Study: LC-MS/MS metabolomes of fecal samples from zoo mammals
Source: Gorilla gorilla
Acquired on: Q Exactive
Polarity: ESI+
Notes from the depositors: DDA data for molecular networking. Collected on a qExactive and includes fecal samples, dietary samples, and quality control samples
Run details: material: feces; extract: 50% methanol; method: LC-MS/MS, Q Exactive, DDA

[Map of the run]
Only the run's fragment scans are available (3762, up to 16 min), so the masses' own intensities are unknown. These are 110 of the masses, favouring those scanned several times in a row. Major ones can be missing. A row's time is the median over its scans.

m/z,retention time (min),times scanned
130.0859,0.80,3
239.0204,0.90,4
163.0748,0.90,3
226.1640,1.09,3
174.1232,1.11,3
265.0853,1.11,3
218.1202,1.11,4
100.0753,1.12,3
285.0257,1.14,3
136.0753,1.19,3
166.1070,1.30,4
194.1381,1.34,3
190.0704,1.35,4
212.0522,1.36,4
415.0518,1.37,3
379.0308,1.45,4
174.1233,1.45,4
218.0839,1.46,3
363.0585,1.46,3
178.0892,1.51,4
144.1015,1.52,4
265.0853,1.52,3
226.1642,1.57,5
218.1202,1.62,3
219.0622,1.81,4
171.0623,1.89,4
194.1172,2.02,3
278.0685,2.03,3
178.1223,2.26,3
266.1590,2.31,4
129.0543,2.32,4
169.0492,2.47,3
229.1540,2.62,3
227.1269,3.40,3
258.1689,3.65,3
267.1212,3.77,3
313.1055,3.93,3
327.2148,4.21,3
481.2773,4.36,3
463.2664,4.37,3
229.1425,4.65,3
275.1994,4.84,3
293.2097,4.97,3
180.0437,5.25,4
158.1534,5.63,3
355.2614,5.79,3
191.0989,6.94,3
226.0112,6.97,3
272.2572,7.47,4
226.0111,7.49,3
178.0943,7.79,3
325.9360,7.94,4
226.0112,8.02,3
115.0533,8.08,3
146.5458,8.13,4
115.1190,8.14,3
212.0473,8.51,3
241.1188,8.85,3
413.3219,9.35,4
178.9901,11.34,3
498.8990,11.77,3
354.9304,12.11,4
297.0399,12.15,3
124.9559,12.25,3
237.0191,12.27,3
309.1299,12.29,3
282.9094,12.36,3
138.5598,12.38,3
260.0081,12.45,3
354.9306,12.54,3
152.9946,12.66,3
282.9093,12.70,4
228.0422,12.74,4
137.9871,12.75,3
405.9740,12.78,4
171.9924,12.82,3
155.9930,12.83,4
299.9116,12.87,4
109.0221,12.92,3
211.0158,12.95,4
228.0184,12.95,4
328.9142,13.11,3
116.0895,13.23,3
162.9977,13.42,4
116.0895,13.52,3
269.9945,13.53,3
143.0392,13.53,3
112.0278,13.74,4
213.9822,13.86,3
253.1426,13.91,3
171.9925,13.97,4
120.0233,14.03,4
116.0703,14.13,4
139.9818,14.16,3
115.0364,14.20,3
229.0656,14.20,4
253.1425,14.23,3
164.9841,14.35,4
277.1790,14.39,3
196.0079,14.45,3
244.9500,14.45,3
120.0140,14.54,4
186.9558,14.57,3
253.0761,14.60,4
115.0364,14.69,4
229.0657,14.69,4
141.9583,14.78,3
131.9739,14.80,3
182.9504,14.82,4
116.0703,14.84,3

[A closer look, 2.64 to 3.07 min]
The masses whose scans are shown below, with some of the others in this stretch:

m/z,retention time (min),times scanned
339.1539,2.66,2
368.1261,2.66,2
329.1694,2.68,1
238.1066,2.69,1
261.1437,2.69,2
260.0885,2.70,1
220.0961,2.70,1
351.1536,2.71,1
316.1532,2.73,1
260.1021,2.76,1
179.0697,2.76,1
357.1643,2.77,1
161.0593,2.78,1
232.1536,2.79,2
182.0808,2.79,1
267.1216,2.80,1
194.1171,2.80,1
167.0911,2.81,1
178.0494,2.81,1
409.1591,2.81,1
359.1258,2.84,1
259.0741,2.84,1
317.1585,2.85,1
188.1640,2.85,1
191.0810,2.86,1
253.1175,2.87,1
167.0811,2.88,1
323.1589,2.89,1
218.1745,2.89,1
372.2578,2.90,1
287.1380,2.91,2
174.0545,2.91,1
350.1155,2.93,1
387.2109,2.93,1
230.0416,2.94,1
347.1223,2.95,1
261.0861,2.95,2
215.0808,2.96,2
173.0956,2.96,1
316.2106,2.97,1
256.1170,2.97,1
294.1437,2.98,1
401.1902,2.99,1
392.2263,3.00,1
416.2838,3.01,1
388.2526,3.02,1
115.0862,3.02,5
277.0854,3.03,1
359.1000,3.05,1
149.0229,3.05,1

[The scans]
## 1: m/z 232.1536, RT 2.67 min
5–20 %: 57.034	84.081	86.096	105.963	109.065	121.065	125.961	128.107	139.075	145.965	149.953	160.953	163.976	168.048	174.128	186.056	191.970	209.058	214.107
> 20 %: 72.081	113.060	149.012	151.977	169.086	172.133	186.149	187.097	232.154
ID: The ion is C11H22NO4+. Confidence 0.94.
Peaks:
- 57.034 = C3H5O+
- 72.081 = C4H10N+
- 84.081 = C5H10N+
- 86.096 = C5H12N+
- 109.065 = C7H9O+
- 113.060 = C6H9O2+
- 121.065 = C8H9O+
- 128.107 = C7H14NO+
- 139.075 = C8H11O2+
- 169.086 = C9H13O3+
- 172.133 = C9H18NO2+
- 186.149 = C10H20NO2+
- 232.154 = C11H22NO4+ precursor

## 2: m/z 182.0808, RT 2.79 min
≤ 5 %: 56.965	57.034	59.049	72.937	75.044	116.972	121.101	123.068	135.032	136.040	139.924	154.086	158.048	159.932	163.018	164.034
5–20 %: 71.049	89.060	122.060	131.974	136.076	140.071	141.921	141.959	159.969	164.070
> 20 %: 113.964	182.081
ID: Best ion formula, uncertain: C9H12NO3+. Confidence 0.89.
Peaks:
- 57.034 = C3H5O+
- 59.049 = C3H7O+
- 71.049 = C4H7O+
- 75.044 = C3H7O2+
- 89.060 = C4H9O2+
- 122.060 = C7H8NO+
- 123.068 = C7H9NO+•
- 135.032 = C7H5NO2+•
- 136.040 = C7H6NO2+
- 136.076 = C8H10NO+
- 140.071 = C7H10NO2+
- 154.086 = C8H12NO2+
- 164.070 = C9H10NO2+
- 182.081 = C9H12NO3+ precursor

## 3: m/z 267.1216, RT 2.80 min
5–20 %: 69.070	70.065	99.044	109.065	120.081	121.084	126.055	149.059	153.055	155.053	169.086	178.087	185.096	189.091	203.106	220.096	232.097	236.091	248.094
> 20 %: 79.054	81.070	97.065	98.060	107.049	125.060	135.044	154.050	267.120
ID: Low-mass fragments fit 169.086 C9H13O3+, 153.055 C8H9O3+, 125.060 C7H9O2+, 120.081 C8H10N+, 109.065 C7H9O+, 107.049 C7H7O+, 99.044 C5H7O2+, 98.060 C5H8NO+, 97.065 C6H9O+, 81.070 C6H9+, 79.054 C6H7+, 70.065 C4H8N+, 69.070 C5H9+.

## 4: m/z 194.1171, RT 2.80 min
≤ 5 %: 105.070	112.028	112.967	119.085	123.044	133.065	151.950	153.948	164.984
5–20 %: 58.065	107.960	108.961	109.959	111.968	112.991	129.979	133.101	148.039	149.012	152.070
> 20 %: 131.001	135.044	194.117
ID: Best ion formula, uncertain: C11H16NO2+.

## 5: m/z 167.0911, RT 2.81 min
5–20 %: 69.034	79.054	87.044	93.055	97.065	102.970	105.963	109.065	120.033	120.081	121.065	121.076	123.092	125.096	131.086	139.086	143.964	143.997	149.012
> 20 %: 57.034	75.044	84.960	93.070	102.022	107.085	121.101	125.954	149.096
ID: Low-mass fragments fit 139.086 C7H11N2O+, 123.092 C7H11N2+, 121.076 C7H9N2+, 93.055 C3H9O3+, 75.044 C3H7O2+.

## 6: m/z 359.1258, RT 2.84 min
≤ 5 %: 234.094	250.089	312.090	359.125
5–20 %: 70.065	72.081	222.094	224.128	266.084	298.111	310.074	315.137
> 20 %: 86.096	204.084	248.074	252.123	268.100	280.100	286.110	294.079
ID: Formula candidates: C15H23N2O6S+ 0.61. If right, neutral C15H22N2O6S, [M+H]+. Assuming C15H23N2O6S+: assigned product ions: 315.137 C14H23N2O4S+, 312.090 C14H18NO5S+, 310.074 C14H16NO5S+, 298.111 C14H20NO4S+, 294.079 C14H16NO4S+, 286.110 C13H20NO4S+, 280.100 C14H18NO3S+, 268.100 C13H18NO3S+, 266.084 C13H16NO3S+, 252.123 C13H18NO4+, 250.089 C13H16NO2S+, 248.074 C13H14NO2S+, 234.094 C13H16NOS+, 224.128 C12H18NO3+, 222.094 C12H16NOS+, 204.084 C12H14NS+, 86.096 C5H12N+, 72.081 C4H10N+, 70.065 C4H8N+.

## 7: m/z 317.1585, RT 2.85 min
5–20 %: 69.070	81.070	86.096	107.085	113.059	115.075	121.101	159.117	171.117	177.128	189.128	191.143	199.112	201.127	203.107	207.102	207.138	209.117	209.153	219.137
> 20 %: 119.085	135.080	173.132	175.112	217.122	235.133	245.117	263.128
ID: Losses from the precursor: 3 H2O to 263.128. Low-mass fragments fit 173.132 C13H17+, 171.117 C13H15+, 159.117 C12H15+, 135.080 C9H11O+, 121.101 C9H13+, 119.085 C9H11+, 115.075 C6H11O2+, 113.059 C6H9O2+, 107.085 C8H11+, 86.096 C5H12N+, 81.070 C6H9+, 69.070 C5H9+.

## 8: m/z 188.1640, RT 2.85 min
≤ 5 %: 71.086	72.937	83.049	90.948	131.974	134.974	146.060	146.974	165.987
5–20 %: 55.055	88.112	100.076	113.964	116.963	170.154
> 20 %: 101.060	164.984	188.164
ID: C10H22NO2+; most likely C10H21NO2 as [M+H]+. No structure assigned. Confidence 0.99.
Structure candidates for C10H21NO2 [M+H]+, most likely first:
- 5-(pentylamino)pentanoic acid, CCCCCNCCCCC(=O)O, p=0.08
- 5-(3-methylbutylamino)pentanoic acid, CC(C)CCNCCCCC(=O)O, p=0.05
- other, p=0.87
Peaks:
- 55.055 = C4H7+
- 71.086 = C5H11+
- 83.049 = C5H7O+
- 88.112 = C5H14N+
- 100.076 = C5H10NO+
- 101.060 = C5H9O2+
- 170.154 = C10H20NO+
- 188.164 = C10H22NO2+ precursor

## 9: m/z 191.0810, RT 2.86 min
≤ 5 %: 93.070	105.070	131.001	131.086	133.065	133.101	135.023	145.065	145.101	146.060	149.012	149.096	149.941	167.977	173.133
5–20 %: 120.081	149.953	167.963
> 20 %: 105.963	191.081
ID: The ion is C10H11N2O2+. This scan alone may not settle the call.

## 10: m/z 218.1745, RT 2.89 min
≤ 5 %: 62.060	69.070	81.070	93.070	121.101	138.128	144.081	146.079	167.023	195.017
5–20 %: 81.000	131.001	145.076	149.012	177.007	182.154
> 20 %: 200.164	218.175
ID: C11H24NO3+; most likely C11H23NO3 as [M+H]+. No structure assigned.

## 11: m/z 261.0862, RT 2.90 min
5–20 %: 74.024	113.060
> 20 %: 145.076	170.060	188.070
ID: Likely O=C(O)C1Cc2c([nH]c3ccccc23)C(C(=O)O)N1 (C13H12N2O4, [M+H]+). Confidence 0.73.
Structure candidates for C13H12N2O4 [M+H]+, most likely first:
- O=C(O)C1Cc2c([nH]c3ccccc23)C(C(=O)O)N1, p=0.73
- other, p=0.27
Peaks:
- 74.024 = C2H4NO2+
- 113.060 = C6H9O2+
- 145.076 = C9H9N2+
- 170.060 = C11H8NO+
- 188.070 = C11H10NO2+

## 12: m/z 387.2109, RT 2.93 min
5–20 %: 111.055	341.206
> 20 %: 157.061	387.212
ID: Best ion formula, uncertain: C18H31N2O7+. Confidence 0.60.
Peaks:
- 111.055 = C5H7N2O+
- 157.061 = C6H9N2O3+
- 341.206 = C17H29N2O5+
- 387.212 = C18H31N2O7+ precursor

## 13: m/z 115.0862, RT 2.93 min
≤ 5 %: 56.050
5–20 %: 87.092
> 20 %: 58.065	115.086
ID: Tentatively 1,3-Dimethyl-2-imidazolidinone, CN1CCN(C)C1=O (C5H10N2O, [M+H]+). Confidence 0.68.
Structure candidates for C5H10N2O [M+H]+, most likely first:
- 1,3-Dimethyl-2-imidazolidinone, CN1CCN(C)C1=O, p=0.68
- 1-methylpiperazin-2-one, CN1CCNCC1=O, p=0.07
- other, p=0.25
Peaks:
- 56.050 = C3H6N+
- 58.065 = C3H8N+
- 87.092 = C4H11N2+
- 115.086 = C5H11N2O+ precursor

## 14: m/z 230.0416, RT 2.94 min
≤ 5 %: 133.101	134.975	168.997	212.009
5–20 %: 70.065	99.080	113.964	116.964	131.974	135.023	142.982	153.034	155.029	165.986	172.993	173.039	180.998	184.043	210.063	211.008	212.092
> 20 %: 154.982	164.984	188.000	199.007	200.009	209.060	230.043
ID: Low-mass fragments fit 70.065 C4H8N+.

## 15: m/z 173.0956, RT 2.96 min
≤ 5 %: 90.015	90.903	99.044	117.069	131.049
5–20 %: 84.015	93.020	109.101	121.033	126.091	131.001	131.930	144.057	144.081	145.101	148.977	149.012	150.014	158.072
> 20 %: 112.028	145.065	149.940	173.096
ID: The ion is C12H13O+. This scan alone may not settle the call. Some main peaks are unassigned, so the spectrum may be mixed.

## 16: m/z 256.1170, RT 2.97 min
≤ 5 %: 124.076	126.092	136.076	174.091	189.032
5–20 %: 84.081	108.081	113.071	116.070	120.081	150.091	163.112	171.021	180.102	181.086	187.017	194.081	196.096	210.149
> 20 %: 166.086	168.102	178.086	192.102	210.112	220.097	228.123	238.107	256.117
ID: C12H18NO5+; most likely C12H17NO5 as [M+H]+. No structure assigned. Confidence 0.82.
Peaks:
- 84.081 = C5H10N+
- 108.081 = C7H10N+
- 116.070 = C5H10NO2+
- 120.081 = C8H10N+
- 124.076 = C7H10NO+
- 126.092 = C7H12NO+
- 136.076 = C8H10NO+
- 150.091 = C9H12NO+
- 163.112 = C11H15O+
- 166.086 = C9H12NO2+
- 168.102 = C9H14NO2+
- 174.091 = C11H12NO+
- 178.086 = C10H12NO2+
- 180.102 = C10H14NO2+
- 181.086 = C10H13O3+
- 192.102 = C11H14NO2+
- 194.081 = C10H12NO3+
- 196.096 = C10H14NO3+
- 210.112 = C11H16NO3+
- 220.097 = C12H14NO3+
- 228.123 = C11H18NO4+
- 238.107 = C12H16NO4+
- 256.117 = C12H18NO5+ precursor

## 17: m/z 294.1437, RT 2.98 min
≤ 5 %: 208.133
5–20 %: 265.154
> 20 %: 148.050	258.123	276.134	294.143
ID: C14H20N3O4+; most likely C14H19N3O4 as [M+H]+. No structure assigned. Confidence 0.97.
Peaks:
- 148.050 = C7H6N3O+
- 208.133 = C12H18NO2+
- 258.123 = C14H16N3O2+
- 276.134 = C14H18N3O3+
- 294.143 = C14H20N3O4+ precursor

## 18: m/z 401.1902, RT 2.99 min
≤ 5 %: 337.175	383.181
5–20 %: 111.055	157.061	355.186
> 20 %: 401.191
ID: Best ion formula, uncertain: C18H29N2O8+. Confidence 0.73.
Peaks:
- 111.055 = C5H7N2O+
- 157.061 = C6H9N2O3+
- 337.175 = C17H25N2O5+
- 355.186 = C17H27N2O6+
- 383.181 = C18H27N2O7+
- 401.191 = C18H29N2O8+ precursor

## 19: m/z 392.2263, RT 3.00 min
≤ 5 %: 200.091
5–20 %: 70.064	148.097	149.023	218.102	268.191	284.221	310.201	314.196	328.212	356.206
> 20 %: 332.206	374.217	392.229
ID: C18H34NO8+; most likely C18H33NO8 as [M+H]+. No structure assigned. Confidence 0.94.
Peaks:
- 148.097 = C6H14NO3+
- 149.023 = C8H5O3+
- 200.091 = C9H14NO4+
- 218.102 = C9H16NO5+
- 268.191 = C15H26NO3+
- 284.221 = C16H30NO3+
- 310.201 = C17H28NO4+
- 314.196 = C16H28NO5+
- 328.212 = C17H30NO5+
- 332.206 = C16H30NO6+
- 356.206 = C18H30NO6+
- 374.217 = C18H32NO7+
- 392.229 = C18H34NO8+ precursor

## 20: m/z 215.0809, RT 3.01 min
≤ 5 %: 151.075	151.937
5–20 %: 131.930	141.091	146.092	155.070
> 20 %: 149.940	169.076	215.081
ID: Best ion formula, uncertain: C12H11N2O2+. Confidence 0.66.
Structure candidates for C12H10N2O2 [M+H]+, most likely first:
- 4,9-dihydro-3H-pyrido[3,4-b]indole-3-carboxylic acid, O=C(O)C1Cc2c([nH]c3ccccc23)C=N1, p=0.36
- other, p=0.64
Peaks:
- 169.076 = C11H9N2+
- 215.081 = C12H11N2O2+ precursor

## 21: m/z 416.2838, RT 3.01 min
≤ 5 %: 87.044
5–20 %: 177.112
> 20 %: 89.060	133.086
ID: C18H42NO9+; most likely C18H38O9 as [M+NH4]+. No structure assigned. Confidence 0.82. Class: Organooxygen compounds.
Structure candidates for C18H38O9 [M+NH4]+, most likely first:
- 3,6,9,12,15,18,21,24-octaoxahexacosan-1-ol, CCOCCOCCOCCOCCOCCOCCOCCOCCO, p=0.41
- other, p=0.59
Peaks:
- 87.044 = C4H7O2+
- 89.060 = C4H9O2+
- 133.086 = C6H13O3+
- 177.112 = C8H17O4+

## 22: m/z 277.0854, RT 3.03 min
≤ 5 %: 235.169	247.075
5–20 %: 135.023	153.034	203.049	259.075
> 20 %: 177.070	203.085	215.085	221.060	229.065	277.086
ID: Losses from the precursor: C2H2O3 to 203.085. Formula candidates: C18H13O3+ 0.86. Assuming C18H13O3+: peaks explained: 259.075 C18H11O2+, 247.075 C17H11O2+, 229.065 C17H9O+, 221.060 C15H9O2+, 215.085 C17H11+, 203.085 C16H11+, 177.070 C14H9+.

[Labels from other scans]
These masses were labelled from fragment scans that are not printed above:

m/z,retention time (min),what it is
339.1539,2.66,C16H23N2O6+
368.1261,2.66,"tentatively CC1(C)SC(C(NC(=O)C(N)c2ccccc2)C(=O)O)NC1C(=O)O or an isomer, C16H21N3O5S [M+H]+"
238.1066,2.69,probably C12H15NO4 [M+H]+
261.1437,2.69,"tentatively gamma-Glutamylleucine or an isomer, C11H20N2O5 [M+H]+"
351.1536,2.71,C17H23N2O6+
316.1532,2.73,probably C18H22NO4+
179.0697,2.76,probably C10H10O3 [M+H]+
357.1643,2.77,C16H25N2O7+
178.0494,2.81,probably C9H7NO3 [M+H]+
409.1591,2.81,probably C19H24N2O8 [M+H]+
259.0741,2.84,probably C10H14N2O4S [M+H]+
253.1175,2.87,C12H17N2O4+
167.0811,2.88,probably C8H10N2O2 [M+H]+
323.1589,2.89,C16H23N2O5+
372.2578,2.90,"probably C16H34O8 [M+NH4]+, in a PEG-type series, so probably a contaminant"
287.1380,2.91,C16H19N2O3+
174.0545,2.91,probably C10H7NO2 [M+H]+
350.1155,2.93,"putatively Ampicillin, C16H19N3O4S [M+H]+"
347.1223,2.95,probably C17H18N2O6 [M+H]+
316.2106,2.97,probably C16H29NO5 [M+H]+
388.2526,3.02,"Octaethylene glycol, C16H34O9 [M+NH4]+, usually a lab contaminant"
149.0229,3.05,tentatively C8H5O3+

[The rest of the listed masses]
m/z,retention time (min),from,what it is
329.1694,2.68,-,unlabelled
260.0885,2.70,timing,probably [M+Na]+ of the molecule that gives 238.1066 (C12H15NO4)
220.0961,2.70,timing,probably [M+H-H2O]+ of the molecule that gives 238.1066 (C12H15NO4)
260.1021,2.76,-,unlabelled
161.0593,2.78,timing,probably [M+H-H2O]+ of the molecule that gives 179.0697 (C10H10O3)
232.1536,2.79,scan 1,C11H22NO4+
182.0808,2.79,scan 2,tentatively C9H12NO3+
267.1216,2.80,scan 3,unlabelled
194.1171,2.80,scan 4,tentatively C11H16NO2+
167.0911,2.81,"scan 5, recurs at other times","unlabelled (perhaps background, or a peak's tail)"
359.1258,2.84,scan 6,unlabelled
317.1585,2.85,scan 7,unlabelled
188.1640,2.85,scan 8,probably C10H21NO2 [M+H]+
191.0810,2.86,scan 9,probably C10H11N2O2+
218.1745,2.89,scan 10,probably C11H23NO3 [M+H]+
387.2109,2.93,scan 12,tentatively C18H31N2O7+
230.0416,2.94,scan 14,unlabelled
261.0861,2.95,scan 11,"likely O=C(O)C1Cc2c([nH]c3ccccc23)C(C(=O)O)N1, C13H12N2O4 [M+H]+"
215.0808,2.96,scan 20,tentatively C12H11N2O2+
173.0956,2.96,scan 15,probably C12H13O+ (the spectrum may be mixed)
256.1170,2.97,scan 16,probably C12H17NO5 [M+H]+
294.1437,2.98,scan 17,probably C14H19N3O4 [M+H]+
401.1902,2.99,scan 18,tentatively C18H29N2O8+
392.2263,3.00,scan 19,probably C18H33NO8 [M+H]+
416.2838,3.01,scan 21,"probably C18H38O9 [M+NH4]+, in a PEG-type series, so probably a contaminant"
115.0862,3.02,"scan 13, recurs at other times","tentatively 1,3-Dimethyl-2-imidazolidinone, C5H10N2O [M+H]+ (perhaps background, or a peak's tail)"
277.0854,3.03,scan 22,unlabelled
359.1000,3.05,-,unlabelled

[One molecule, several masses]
- At 2.69 min, 3 masses probably come from one molecule, C12H15NO4: 238.1066 [M+H]+, 260.0885 [M+Na]+ and 220.0961 [M+H-H2O]+.
- At 2.76 min, 2 masses probably come from one molecule, C10H10O3: 179.0697 [M+H]+ and 161.0593 [M+H-H2O]+.